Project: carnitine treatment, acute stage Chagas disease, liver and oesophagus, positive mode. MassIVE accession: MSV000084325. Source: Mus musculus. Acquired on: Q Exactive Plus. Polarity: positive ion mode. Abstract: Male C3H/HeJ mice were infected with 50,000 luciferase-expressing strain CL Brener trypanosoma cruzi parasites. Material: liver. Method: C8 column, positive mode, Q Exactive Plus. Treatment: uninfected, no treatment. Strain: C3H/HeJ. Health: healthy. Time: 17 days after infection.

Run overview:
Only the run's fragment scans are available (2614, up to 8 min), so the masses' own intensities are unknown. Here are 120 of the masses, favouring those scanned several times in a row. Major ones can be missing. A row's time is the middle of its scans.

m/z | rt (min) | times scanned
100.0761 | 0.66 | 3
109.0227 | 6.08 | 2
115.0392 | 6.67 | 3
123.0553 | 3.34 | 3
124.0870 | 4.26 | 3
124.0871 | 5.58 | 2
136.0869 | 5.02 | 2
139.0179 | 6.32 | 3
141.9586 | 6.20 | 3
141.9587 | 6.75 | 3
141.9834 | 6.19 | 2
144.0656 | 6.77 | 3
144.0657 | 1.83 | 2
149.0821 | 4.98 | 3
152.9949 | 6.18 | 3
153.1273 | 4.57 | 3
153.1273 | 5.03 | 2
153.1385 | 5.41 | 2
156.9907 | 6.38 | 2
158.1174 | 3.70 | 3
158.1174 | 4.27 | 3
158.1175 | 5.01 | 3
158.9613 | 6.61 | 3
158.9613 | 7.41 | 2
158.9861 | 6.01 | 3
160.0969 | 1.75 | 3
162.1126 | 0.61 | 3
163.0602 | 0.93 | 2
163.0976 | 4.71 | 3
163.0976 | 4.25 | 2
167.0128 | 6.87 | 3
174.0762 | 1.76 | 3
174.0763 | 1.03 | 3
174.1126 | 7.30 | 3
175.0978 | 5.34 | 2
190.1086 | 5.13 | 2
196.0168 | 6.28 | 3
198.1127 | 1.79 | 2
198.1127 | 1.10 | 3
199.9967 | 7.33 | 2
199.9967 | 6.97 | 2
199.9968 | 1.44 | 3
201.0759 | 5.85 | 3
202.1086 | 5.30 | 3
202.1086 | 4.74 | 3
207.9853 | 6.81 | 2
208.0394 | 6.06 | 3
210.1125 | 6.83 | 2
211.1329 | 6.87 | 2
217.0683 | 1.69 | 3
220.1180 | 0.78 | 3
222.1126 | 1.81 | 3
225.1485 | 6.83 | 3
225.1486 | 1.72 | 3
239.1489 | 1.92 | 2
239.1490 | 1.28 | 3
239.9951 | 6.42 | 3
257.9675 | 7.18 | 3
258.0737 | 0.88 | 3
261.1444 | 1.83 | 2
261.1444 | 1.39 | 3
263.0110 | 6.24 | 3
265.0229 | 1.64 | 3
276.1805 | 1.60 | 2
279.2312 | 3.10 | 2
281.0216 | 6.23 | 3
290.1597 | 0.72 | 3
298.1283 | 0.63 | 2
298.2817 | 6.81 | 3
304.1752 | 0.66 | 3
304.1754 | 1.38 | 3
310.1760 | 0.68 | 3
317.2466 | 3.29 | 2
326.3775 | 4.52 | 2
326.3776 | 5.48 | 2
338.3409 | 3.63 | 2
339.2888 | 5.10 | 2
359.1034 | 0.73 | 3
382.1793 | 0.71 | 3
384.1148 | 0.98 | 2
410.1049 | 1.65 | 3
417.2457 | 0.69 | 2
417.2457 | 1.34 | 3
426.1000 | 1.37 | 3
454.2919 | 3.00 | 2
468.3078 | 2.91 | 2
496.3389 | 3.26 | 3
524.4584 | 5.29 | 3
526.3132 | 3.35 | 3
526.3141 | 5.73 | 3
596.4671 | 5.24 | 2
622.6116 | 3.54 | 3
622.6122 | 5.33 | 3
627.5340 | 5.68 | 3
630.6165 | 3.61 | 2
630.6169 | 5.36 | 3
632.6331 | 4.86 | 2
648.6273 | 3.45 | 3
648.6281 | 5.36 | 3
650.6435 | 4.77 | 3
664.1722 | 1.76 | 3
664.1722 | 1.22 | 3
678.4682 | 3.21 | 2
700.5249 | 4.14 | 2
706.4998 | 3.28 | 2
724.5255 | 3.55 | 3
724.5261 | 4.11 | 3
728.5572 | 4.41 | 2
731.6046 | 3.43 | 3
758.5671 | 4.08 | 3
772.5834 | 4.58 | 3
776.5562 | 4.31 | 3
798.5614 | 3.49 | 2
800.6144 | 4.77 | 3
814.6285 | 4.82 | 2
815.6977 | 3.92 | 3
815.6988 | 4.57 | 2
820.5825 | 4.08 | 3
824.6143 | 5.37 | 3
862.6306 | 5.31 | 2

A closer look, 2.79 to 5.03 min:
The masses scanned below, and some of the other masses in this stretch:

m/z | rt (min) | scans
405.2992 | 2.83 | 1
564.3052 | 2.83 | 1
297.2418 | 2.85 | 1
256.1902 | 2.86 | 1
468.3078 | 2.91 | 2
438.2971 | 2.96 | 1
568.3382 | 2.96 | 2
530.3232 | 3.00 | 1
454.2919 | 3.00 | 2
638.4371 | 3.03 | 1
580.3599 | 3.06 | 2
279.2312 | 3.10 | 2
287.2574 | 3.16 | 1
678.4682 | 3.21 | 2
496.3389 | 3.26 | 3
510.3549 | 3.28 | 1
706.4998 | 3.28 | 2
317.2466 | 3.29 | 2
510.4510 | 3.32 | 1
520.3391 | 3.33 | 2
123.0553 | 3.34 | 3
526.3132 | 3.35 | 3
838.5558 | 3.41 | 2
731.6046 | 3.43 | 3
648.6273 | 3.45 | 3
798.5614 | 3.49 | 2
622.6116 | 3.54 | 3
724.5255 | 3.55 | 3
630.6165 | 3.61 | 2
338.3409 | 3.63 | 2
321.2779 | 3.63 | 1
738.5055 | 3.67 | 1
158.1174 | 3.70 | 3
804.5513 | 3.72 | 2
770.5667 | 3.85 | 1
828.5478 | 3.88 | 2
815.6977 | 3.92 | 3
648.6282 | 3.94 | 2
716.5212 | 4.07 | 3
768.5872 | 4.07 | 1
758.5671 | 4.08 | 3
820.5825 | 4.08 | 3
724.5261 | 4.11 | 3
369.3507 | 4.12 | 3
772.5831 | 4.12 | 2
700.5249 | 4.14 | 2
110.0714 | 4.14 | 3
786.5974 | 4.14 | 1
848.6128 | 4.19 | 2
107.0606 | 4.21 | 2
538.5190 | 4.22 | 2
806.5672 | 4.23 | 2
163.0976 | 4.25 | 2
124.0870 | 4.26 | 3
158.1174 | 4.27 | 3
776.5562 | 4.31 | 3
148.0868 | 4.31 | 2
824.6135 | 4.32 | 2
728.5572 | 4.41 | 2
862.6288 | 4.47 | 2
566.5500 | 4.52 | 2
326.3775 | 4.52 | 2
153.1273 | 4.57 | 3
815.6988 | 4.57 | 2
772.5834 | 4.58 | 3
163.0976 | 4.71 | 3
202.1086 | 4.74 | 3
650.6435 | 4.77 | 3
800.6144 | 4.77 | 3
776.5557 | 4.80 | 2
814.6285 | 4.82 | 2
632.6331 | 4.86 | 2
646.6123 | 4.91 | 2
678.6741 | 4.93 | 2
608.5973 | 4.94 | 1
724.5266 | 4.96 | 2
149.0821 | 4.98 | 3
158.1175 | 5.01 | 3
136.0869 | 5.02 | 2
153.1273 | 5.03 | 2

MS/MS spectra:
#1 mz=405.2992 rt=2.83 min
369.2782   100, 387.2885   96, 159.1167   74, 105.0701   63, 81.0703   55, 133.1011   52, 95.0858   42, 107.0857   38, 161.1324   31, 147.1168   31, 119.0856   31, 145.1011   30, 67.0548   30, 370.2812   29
Composition C25H41O4+; not identified further. Estimated probability 1.00. Likely class: Steroids and steroid derivatives.
Annotated peaks:
  387.2885 = C25H39O3+ (loss of H2O)
  369.2782 = C25H37O2+ (loss of 2 H2O)
  161.1324 = C12H17+
  159.1167 = C12H15+
  147.1168 = C11H15+
  145.1011 = C11H13+
  133.1011 = C10H13+
  119.0856 = C9H11+
  107.0857 = C8H11+
  105.0701 = C8H9+
  95.0858 = C7H11+
  81.0703 = C6H9+
  67.0548 = C5H7+

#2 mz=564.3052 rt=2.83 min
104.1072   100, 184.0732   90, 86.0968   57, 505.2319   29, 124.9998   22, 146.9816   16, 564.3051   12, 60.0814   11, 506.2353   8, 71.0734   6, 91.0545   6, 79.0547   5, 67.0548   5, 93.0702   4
Composition C28H48NNaO7P+; not identified further. Estimated probability 0.98.
Annotated peaks:
  564.3051 = C28H48NNaO7P+ precursor
  505.2319 = C25H39NaO7P+ (loss of C3H9N)
  146.9816 = C2H5NaO4P+
  104.1072 = C5H14NO+
  93.0702 = C7H9+
  91.0545 = C7H7+
  86.0968 = C5H12N+
  79.0547 = C6H7+
  67.0548 = C5H7+
  60.0814 = C3H10N+

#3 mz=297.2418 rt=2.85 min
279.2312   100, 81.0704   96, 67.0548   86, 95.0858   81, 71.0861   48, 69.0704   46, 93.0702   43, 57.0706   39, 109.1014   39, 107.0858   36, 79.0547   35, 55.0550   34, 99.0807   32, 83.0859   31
[M+H-H2O]+ of FA 18:1;O2, C18H34O4; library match, given at the level the spectrum supports. The places of the oxygens and of any double bond are not determined.
Annotated peaks:
  279.2312 = C18H31O2+ (loss of H2O)
  109.1014 = C8H13+ (loss of C10H20O3)
  107.0858 = C8H11+ (loss of C10H22O3)
  99.0807 = C6H11O+ (loss of C12H22O2)
  95.0858 = C7H11+
  93.0702 = C7H9+
  83.0859 = C6H11+
  81.0704 = C6H9+
  79.0547 = C6H7+
  71.0861 = C5H11+
  69.0704 = C5H9+
  67.0548 = C5H7+
  57.0706 = C4H9+
  55.0550 = C4H7+

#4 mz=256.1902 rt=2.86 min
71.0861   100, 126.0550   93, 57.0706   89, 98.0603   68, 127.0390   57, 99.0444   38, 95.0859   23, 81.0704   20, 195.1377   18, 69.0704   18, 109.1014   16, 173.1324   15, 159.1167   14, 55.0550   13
Likely formula C14H25NO3 ([M+H]+, ion C14H26NO3+). Estimated probability 0.89.
Annotated peaks:
  195.1377 = C12H19O2+ (loss of C2H7NO)
  173.1324 = C13H17+
  159.1167 = C12H15+
  127.0390 = C6H7O3+ (loss of C8H19N)
  126.0550 = C6H8NO2+ (loss of C8H18O)
  109.1014 = C8H13+ (loss of C6H13NO3)
  99.0444 = C5H7O2+ (loss of C9H19NO)
  98.0603 = C5H8NO+ (loss of C9H18O2)
  95.0859 = C7H11+ (loss of C7H15NO3)
  81.0704 = C6H9+ (loss of C8H17NO3)
  71.0861 = C5H11+ (loss of C9H15NO3)
  69.0704 = C5H9+ (loss of C9H17NO3)
  57.0706 = C4H9+ (loss of C10H17NO3)
  55.0550 = C4H7+

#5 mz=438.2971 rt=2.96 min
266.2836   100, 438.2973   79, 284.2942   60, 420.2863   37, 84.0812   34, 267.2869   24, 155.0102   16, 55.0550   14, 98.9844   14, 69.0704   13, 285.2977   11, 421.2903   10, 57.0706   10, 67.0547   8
C21H44NO6P, [M+H]+: LPE O-16:1 or an isomer (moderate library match).
Annotated peaks:
  438.2973 = C21H45NO6P+ precursor
  420.2863 = C21H43NO5P+ (loss of H2O)
  284.2942 = C18H38NO+ (loss of C3H7O5P)
  266.2836 = C18H36N+ (loss of C3H9O6P)
  155.0102 = C3H8O5P+
  98.9844 = H4O4P+
  84.0812 = C5H10N+

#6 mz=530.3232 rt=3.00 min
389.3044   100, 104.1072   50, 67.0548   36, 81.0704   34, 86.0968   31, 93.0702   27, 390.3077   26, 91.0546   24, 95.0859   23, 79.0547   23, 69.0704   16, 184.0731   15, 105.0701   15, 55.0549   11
Composition C27H49NO7P+; not identified further. Estimated probability 1.00.
Annotated peaks:
  389.3044 = C25H41O3+ (loss of C2H8NO4P)
  184.0731 = C5H15NO4P+
  105.0701 = C8H9+
  104.1072 = C5H14NO+
  95.0859 = C7H11+
  93.0702 = C7H9+
  91.0546 = C7H7+
  86.0968 = C5H12N+
  81.0704 = C6H9+
  79.0547 = C6H7+
  69.0704 = C5H9+
  67.0548 = C5H7+
  55.0549 = C4H7+

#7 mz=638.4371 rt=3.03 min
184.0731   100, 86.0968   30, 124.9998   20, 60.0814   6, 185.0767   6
Composition C32H65NO9P+; not identified further. Estimated probability 0.98.
Annotated peaks:
  184.0731 = C5H15NO4P+
  124.9998 = C2H6O4P+
  86.0968 = C5H12N+
  60.0814 = C3H10N+

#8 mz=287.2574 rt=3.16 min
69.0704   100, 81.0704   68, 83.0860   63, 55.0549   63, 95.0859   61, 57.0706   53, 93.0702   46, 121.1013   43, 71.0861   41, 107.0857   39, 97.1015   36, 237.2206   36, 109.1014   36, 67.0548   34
Likely formula C17H34O3 ([M+H]+, ion C17H35O3+). Estimated probability 0.92.
Annotated peaks:
  237.2206 = C16H29O+
  121.1013 = C9H13+
  109.1014 = C8H13+
  107.0857 = C8H11+
  97.1015 = C7H13+ (loss of C10H22O3)
  95.0859 = C7H11+
  93.0702 = C7H9+
  83.0860 = C6H11+
  81.0704 = C6H9+
  71.0861 = C5H11+
  69.0704 = C5H9+
  67.0548 = C5H7+
  57.0706 = C4H9+
  55.0549 = C4H7+
Ranked candidates for C17H34O3 [M+H]+:
  5% methyl 10-hydroxyhexadecanoate, CCCCCCC(O)CCCCCCCCC(=O)OC
  5% methyl 9-hydroxyhexadecanoate, CCCCCCCC(O)CCCCCCCC(=O)OC
  4% Methyl 16-hydroxyhexadecanoate, COC(=O)CCCCCCCCCCCCCCCO
  3% methyl 8-hydroxyhexadecanoate, CCCCCCCCC(O)CCCCCCC(=O)OC
  3% methyl 7-hydroxyhexadecanoate, CCCCCCCCCC(O)CCCCCC(=O)OC
  80% none of these

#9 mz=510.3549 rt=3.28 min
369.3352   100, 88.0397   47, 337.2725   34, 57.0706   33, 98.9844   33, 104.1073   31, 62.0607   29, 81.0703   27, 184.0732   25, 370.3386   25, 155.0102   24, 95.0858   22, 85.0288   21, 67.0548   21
Composition C25H53NO7P+; not identified further. Estimated probability 0.99.
Annotated peaks:
  369.3352 = C23H45O3+ (loss of C2H8NO4P)
  184.0732 = C5H15NO4P+
  155.0102 = C3H8O5P+
  104.1073 = C5H14NO+
  98.9844 = H4O4P+
  95.0858 = C7H11+
  88.0397 = C3H6NO2+
  85.0288 = C4H5O2+
  81.0703 = C6H9+
  67.0548 = C5H7+
  62.0607 = C2H8NO+
  57.0706 = C4H9+

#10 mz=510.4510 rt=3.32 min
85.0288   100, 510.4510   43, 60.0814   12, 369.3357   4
acylcarnitine; CAR 24:1; C31H59NO4; [M+H]+.
Annotated peaks:
  510.4510 = C31H60NO4+ precursor
  369.3357 = C23H45O3+ (loss of C8H15NO)
  85.0288 = C4H5O2+
  60.0814 = C3H10N+

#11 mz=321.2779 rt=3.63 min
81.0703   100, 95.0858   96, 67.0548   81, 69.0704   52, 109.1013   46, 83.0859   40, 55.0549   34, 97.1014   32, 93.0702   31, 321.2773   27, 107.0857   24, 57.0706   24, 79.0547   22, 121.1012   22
Composition C21H37O2+; not identified further. Estimated probability 1.00.
Annotated peaks:
  321.2773 = C21H37O2+ precursor
  121.1012 = C9H13+
  109.1013 = C8H13+
  107.0857 = C8H11+
  97.1014 = C7H13+
  95.0858 = C7H11+
  93.0702 = C7H9+
  83.0859 = C6H11+
  81.0703 = C6H9+
  79.0547 = C6H7+
  69.0704 = C5H9+
  67.0548 = C5H7+
  57.0706 = C4H9+
  55.0549 = C4H7+

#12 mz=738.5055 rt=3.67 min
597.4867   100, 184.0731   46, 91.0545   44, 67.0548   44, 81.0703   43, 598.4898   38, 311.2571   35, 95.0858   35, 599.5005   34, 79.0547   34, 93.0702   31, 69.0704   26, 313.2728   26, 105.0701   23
Tentative composition C39H74NNaO8P+. Another ion of the same compound would help confirm this. Estimated probability 0.85.
Annotated peaks:
  599.5005 = C37H68NaO4+ (loss of C2H6NO4P)
  313.2728 = C19H37O3+
  105.0701 = C8H9+
  95.0858 = C7H11+
  93.0702 = C7H9+
  91.0545 = C7H7+
  81.0703 = C6H9+
  79.0547 = C6H7+
  69.0704 = C5H9+
  67.0548 = C5H7+

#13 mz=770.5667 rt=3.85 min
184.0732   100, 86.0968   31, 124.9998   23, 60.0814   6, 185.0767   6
Composition C43H81NO8P+; not identified further. Estimated probability 1.00.
Annotated peaks:
  184.0732 = C5H15NO4P+
  124.9998 = C2H6O4P+
  86.0968 = C5H12N+
  60.0814 = C3H10N+

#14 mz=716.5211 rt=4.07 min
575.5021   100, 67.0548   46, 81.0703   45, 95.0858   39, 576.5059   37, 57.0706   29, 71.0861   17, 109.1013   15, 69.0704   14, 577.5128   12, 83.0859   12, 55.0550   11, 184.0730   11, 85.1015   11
Composition C39H75NO8P+; not identified further. Estimated probability 1.00.
Annotated peaks:
  575.5021 = C37H67O4+ (loss of C2H8NO4P)
  184.0730 = C5H15NO4P+
  109.1013 = C8H13+
  95.0858 = C7H11+
  85.1015 = C6H13+
  83.0859 = C6H11+
  81.0703 = C6H9+
  71.0861 = C5H11+
  69.0704 = C5H9+
  67.0548 = C5H7+
  57.0706 = C4H9+
  55.0550 = C4H7+

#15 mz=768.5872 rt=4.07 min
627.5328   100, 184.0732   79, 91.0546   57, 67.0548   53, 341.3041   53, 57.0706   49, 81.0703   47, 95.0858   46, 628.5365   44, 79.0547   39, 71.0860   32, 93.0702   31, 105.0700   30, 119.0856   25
[M+H]+ of PC O-36:4, C44H82NO7P (rule-based lipid annotation). Only the total of carbons and double bonds is known.
Annotated peaks:
  627.5328 = C41H71O4+
  341.3041 = C21H41O3+
  184.0732 = C5H15NO4P+
  119.0856 = C9H11+
  105.0700 = C8H9+
  95.0858 = C7H11+
  93.0702 = C7H9+
  91.0546 = C7H7+
  81.0703 = C6H9+
  79.0547 = C6H7+
  71.0860 = C5H11+
  67.0548 = C5H7+
  57.0706 = C4H9+

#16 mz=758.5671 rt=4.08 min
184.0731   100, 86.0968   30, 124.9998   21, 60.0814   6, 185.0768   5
Fragments are those of a phosphatidylcholine. Mass fits PC 34:2, C42H80NO8P, as [M+H]+.
Annotated peaks:
  184.0731 = C5H15NO4P+
  124.9998 = C2H6O4P+
  86.0968 = C5H12N+
  60.0814 = C3H10N+

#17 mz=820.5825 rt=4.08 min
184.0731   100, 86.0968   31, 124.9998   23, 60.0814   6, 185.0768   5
Composition C47H83NO8P+; not identified further. Estimated probability 0.99.
Annotated peaks:
  184.0731 = C5H15NO4P+
  124.9998 = C2H6O4P+
  86.0968 = C5H12N+
  60.0814 = C3H10N+

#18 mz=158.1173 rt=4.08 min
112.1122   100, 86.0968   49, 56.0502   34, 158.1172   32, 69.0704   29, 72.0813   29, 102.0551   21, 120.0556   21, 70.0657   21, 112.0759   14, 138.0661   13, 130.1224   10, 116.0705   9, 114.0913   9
Likely formula C8H15NO2 ([M+H]+, ion C8H16NO2+). Estimated probability 0.85.
Annotated peaks:
  158.1172 = C8H16NO2+ precursor
  130.1224 = C7H16NO+ (loss of CO)
  116.0705 = C5H10NO2+ (loss of C3H6)
  114.0913 = C6H12NO+ (loss of C2H4O)
  112.1122 = C7H14N+ (loss of CH2O2)
  112.0759 = C6H10NO+ (loss of C2H6O)
  102.0551 = C4H8NO2+ (loss of C4H8)
  86.0968 = C5H12N+ (loss of C3H4O2)
  72.0813 = C4H10N+ (loss of C4H6O2)
  70.0657 = C4H8N+ (loss of C4H8O2)
  69.0704 = C5H9+ (loss of C3H7NO2)
  56.0502 = C3H6N+ (loss of C5H10O2)
Ranked candidates for C8H15NO2 [M+H]+:
  12% 2-(ethenylamino)-4-methylpentanoic acid, C=CNC(CC(C)C)C(=O)O
  4% 2-methyl-4-(2-methylpropyl)-1,3-oxazolidin-5-one, CC(C)CC1NC(C)OC1=O
  84% none of these

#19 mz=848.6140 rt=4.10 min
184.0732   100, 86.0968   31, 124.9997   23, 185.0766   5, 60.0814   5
Composition C49H87NO8P+; not identified further. Estimated probability 0.99. Likely class: Glycerophospholipids.
Annotated peaks:
  184.0732 = C5H15NO4P+
  124.9997 = C2H6O4P+
  86.0968 = C5H12N+
  60.0814 = C3H10N+

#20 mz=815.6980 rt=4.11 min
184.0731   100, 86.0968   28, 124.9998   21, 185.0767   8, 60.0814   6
Lipid: SM 42:1;O2 (C47H95N2O6P, [M+H]+).
Annotated peaks:
  184.0731 = C5H15NO4P+
  124.9998 = C2H6O4P+
  86.0968 = C5H12N+
  60.0814 = C3H10N+

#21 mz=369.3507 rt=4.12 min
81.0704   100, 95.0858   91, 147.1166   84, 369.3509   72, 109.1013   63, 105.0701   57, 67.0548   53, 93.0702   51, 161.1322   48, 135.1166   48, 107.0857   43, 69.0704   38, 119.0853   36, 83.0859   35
Composition C27H45+; not identified further. Estimated probability 1.00. Likely class: Steroids and steroid derivatives.
Annotated peaks:
  369.3509 = C27H45+ precursor
  161.1322 = C12H17+
  147.1166 = C11H15+
  135.1166 = C10H15+
  119.0853 = C9H11+
  109.1013 = C8H13+
  107.0857 = C8H11+
  105.0701 = C8H9+
  95.0858 = C7H11+
  93.0702 = C7H9+
  83.0859 = C6H11+
  81.0704 = C6H9+
  69.0704 = C5H9+
  67.0548 = C5H7+

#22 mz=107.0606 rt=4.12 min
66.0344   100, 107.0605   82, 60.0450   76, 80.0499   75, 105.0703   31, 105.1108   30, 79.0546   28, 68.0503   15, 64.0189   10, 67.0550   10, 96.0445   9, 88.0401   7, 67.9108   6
Composition C6H7N2+; not identified further. Possibly formed in the source. Estimated probability 0.90.
Annotated peaks:
  107.0605 = C6H7N2+ precursor
  80.0499 = C5H6N+ (loss of HCN)
  68.0503 = C4H6N+ (loss of C2HN)
  67.0550 = C5H7+ (loss of CN2)
  66.0344 = C4H4N+ (loss of C2H3N)
  64.0189 = C4H2N+ (loss of C2H5N)

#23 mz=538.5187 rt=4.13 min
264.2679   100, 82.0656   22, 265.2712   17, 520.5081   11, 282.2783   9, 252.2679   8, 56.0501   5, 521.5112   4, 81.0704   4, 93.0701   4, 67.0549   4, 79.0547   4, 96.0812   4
Level 3: Cer 18:1;O2/16:0 | C34H67NO3 | [M+H]+. Double-bond positions are not determined.
Annotated peaks:
  520.5081 = C34H66NO2+ (loss of H2O)
  282.2783 = C18H36NO+
  264.2679 = C18H34N+
  252.2679 = C17H34N+
  96.0812 = C6H10N+
  93.0701 = C7H9+
  82.0656 = C5H8N+
  81.0704 = C6H9+
  79.0547 = C6H7+
  67.0549 = C5H7+
  56.0501 = C3H6N+

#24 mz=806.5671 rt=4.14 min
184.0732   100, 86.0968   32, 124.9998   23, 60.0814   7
Fragments are those of a phosphatidylcholine. Mass fits PC 38:6, C46H80NO8P, as [M+H]+.
Annotated peaks:
  184.0732 = C5H15NO4P+
  124.9998 = C2H6O4P+
  86.0968 = C5H12N+
  60.0814 = C3H10N+

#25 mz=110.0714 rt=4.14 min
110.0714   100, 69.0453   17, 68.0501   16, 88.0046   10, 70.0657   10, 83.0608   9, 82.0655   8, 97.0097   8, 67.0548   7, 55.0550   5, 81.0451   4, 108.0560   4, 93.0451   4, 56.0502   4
Composition C5H8N3+; not identified further. Estimated probability 0.99.
Annotated peaks:
  110.0714 = C5H8N3+ precursor
  93.0451 = C5H5N2+ (loss of NH3)
  83.0608 = C4H7N2+ (loss of HCN)
  81.0451 = C4H5N2+ (loss of CH3N)
  70.0657 = C4H8N+ (loss of CN2)
  69.0453 = C3H5N2+ (loss of C2H3N)
  68.0501 = C4H6N+ (loss of CH2N2)
  56.0502 = C3H6N+ (loss of C2H2N2)
  55.0550 = C4H7+ (loss of CHN3)

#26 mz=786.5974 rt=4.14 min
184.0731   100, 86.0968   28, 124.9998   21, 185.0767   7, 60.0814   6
Level 3: PC 36:2 | C44H84NO8P | [M+H]+. Sum composition; the individual chains are not resolved.
Annotated peaks:
  184.0731 = C5H15NO4P+
  124.9998 = C2H6O4P+
  86.0968 = C5H12N+
  60.0814 = C3H10N+

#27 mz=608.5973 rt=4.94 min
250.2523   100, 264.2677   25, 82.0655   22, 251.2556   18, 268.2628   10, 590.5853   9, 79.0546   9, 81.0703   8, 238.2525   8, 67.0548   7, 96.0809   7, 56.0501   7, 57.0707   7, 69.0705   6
Likely formula C39H77NO3 ([M+H]+, ion C39H78NO3+). Estimated probability 0.98.
Annotated peaks:
  590.5853 = C39H76NO2+ (loss of H2O)
  268.2628 = C17H34NO+
  264.2677 = C18H34N+
  250.2523 = C17H32N+
  238.2525 = C16H32N+
  96.0809 = C6H10N+
  82.0655 = C5H8N+
  81.0703 = C6H9+
  79.0546 = C6H7+
  69.0705 = C5H9+
  67.0548 = C5H7+
  57.0707 = C4H9+
  56.0501 = C3H6N+

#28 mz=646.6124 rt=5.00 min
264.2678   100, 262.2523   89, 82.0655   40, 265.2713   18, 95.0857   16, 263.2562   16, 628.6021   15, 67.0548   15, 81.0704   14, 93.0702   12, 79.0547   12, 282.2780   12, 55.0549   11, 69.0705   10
Cer 42:3;O2, C42H79NO3, [M+H]+; ceramide by its class-specific fragments.
Annotated peaks:
  628.6021 = C42H78NO2+ (loss of H2O)
  264.2678 = C18H34N+
  262.2523 = C18H32N+
  95.0857 = C7H11+
  93.0702 = C7H9+
  82.0655 = C5H8N+
  81.0704 = C6H9+
  79.0547 = C6H7+
  69.0705 = C5H9+
  67.0548 = C5H7+
  55.0549 = C4H7+

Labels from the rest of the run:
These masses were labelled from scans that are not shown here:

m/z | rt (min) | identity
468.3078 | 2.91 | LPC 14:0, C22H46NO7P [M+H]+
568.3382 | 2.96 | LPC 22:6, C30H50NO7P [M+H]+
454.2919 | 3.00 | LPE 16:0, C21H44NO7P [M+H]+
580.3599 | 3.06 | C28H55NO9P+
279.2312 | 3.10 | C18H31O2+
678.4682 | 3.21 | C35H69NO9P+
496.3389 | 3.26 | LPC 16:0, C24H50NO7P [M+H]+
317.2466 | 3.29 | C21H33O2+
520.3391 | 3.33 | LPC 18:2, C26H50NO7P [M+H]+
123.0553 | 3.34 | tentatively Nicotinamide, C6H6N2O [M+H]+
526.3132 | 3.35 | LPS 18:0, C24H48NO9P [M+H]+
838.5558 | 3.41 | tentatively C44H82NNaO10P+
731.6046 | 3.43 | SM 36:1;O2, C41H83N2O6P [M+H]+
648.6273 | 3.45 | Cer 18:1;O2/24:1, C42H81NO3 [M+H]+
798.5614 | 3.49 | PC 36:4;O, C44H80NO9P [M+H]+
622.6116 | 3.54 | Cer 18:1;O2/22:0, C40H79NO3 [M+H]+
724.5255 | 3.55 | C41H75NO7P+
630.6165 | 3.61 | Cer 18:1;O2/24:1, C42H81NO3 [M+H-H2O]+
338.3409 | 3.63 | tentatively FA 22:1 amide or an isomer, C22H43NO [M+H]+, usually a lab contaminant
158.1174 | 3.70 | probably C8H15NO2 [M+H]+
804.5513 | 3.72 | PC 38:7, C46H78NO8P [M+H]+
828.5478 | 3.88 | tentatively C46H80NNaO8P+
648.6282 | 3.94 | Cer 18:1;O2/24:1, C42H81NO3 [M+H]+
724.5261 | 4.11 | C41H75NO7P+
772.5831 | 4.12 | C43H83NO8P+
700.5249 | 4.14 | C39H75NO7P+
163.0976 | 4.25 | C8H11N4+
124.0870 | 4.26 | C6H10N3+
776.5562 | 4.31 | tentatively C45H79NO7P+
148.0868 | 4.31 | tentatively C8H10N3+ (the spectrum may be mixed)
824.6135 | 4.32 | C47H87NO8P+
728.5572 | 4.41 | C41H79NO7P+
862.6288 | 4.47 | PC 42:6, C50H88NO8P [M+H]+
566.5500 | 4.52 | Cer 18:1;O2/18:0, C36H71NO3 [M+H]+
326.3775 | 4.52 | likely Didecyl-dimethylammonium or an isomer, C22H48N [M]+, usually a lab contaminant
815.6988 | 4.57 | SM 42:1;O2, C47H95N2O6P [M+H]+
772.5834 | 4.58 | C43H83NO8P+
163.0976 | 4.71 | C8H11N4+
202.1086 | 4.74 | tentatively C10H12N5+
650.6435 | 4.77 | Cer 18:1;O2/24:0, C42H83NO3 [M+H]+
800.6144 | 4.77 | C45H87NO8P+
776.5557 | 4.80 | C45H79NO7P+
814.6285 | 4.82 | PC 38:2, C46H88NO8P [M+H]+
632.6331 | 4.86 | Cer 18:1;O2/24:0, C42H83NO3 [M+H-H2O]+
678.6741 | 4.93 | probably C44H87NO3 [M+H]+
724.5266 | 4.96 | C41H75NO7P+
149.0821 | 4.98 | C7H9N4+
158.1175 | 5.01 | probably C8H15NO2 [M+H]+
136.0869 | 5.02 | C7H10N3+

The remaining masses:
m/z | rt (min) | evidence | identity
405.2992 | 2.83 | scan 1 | C25H41O4+
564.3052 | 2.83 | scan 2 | C28H48NNaO7P+
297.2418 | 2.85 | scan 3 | putatively FA 18:1;O2, C18H34O4 [M+H-H2O]+
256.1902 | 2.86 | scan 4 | probably C14H25NO3 [M+H]+
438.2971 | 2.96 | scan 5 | tentatively LPE O-16:1 or an isomer, C21H44NO6P [M+H]+
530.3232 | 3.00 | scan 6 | C27H49NO7P+
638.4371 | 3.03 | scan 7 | C32H65NO9P+
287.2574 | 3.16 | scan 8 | probably C17H34O3 [M+H]+
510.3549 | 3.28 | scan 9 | C25H53NO7P+
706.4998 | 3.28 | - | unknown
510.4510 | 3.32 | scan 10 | CAR 24:1, C31H59NO4 [M+H]+
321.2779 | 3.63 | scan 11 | C21H37O2+
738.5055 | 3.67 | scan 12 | tentatively C39H74NNaO8P+
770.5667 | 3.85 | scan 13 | C43H81NO8P+
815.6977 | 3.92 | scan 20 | SM 42:1;O2, C47H95N2O6P [M+H]+
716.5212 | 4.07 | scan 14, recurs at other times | C39H75NO8P+ (perhaps background, or a peak's tail)
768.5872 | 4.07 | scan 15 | PC O-36:4, C44H82NO7P [M+H]+
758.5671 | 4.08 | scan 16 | PC 34:2, C42H80NO8P [M+H]+
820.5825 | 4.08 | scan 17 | C47H83NO8P+
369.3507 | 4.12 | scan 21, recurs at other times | C27H45+ (perhaps background, or a peak's tail)
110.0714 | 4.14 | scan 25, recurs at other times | C5H8N3+ (perhaps background, or a peak's tail)
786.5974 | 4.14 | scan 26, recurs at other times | PC 36:2, C44H84NO8P [M+H]+ (perhaps background, or a peak's tail)
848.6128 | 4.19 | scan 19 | C49H87NO8P+
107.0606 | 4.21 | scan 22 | probably C6H7N2+
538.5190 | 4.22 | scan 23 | Cer 18:1;O2/16:0, C34H67NO3 [M+H]+
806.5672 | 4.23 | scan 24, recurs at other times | PC 38:6, C46H80NO8P [M+H]+ (perhaps background, or a peak's tail)
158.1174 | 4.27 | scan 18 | probably C8H15NO2 [M+H]+
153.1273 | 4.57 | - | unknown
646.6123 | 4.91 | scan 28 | Cer 42:3;O2, C42H79NO3 [M+H]+
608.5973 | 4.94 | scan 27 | probably C39H77NO3 [M+H]+
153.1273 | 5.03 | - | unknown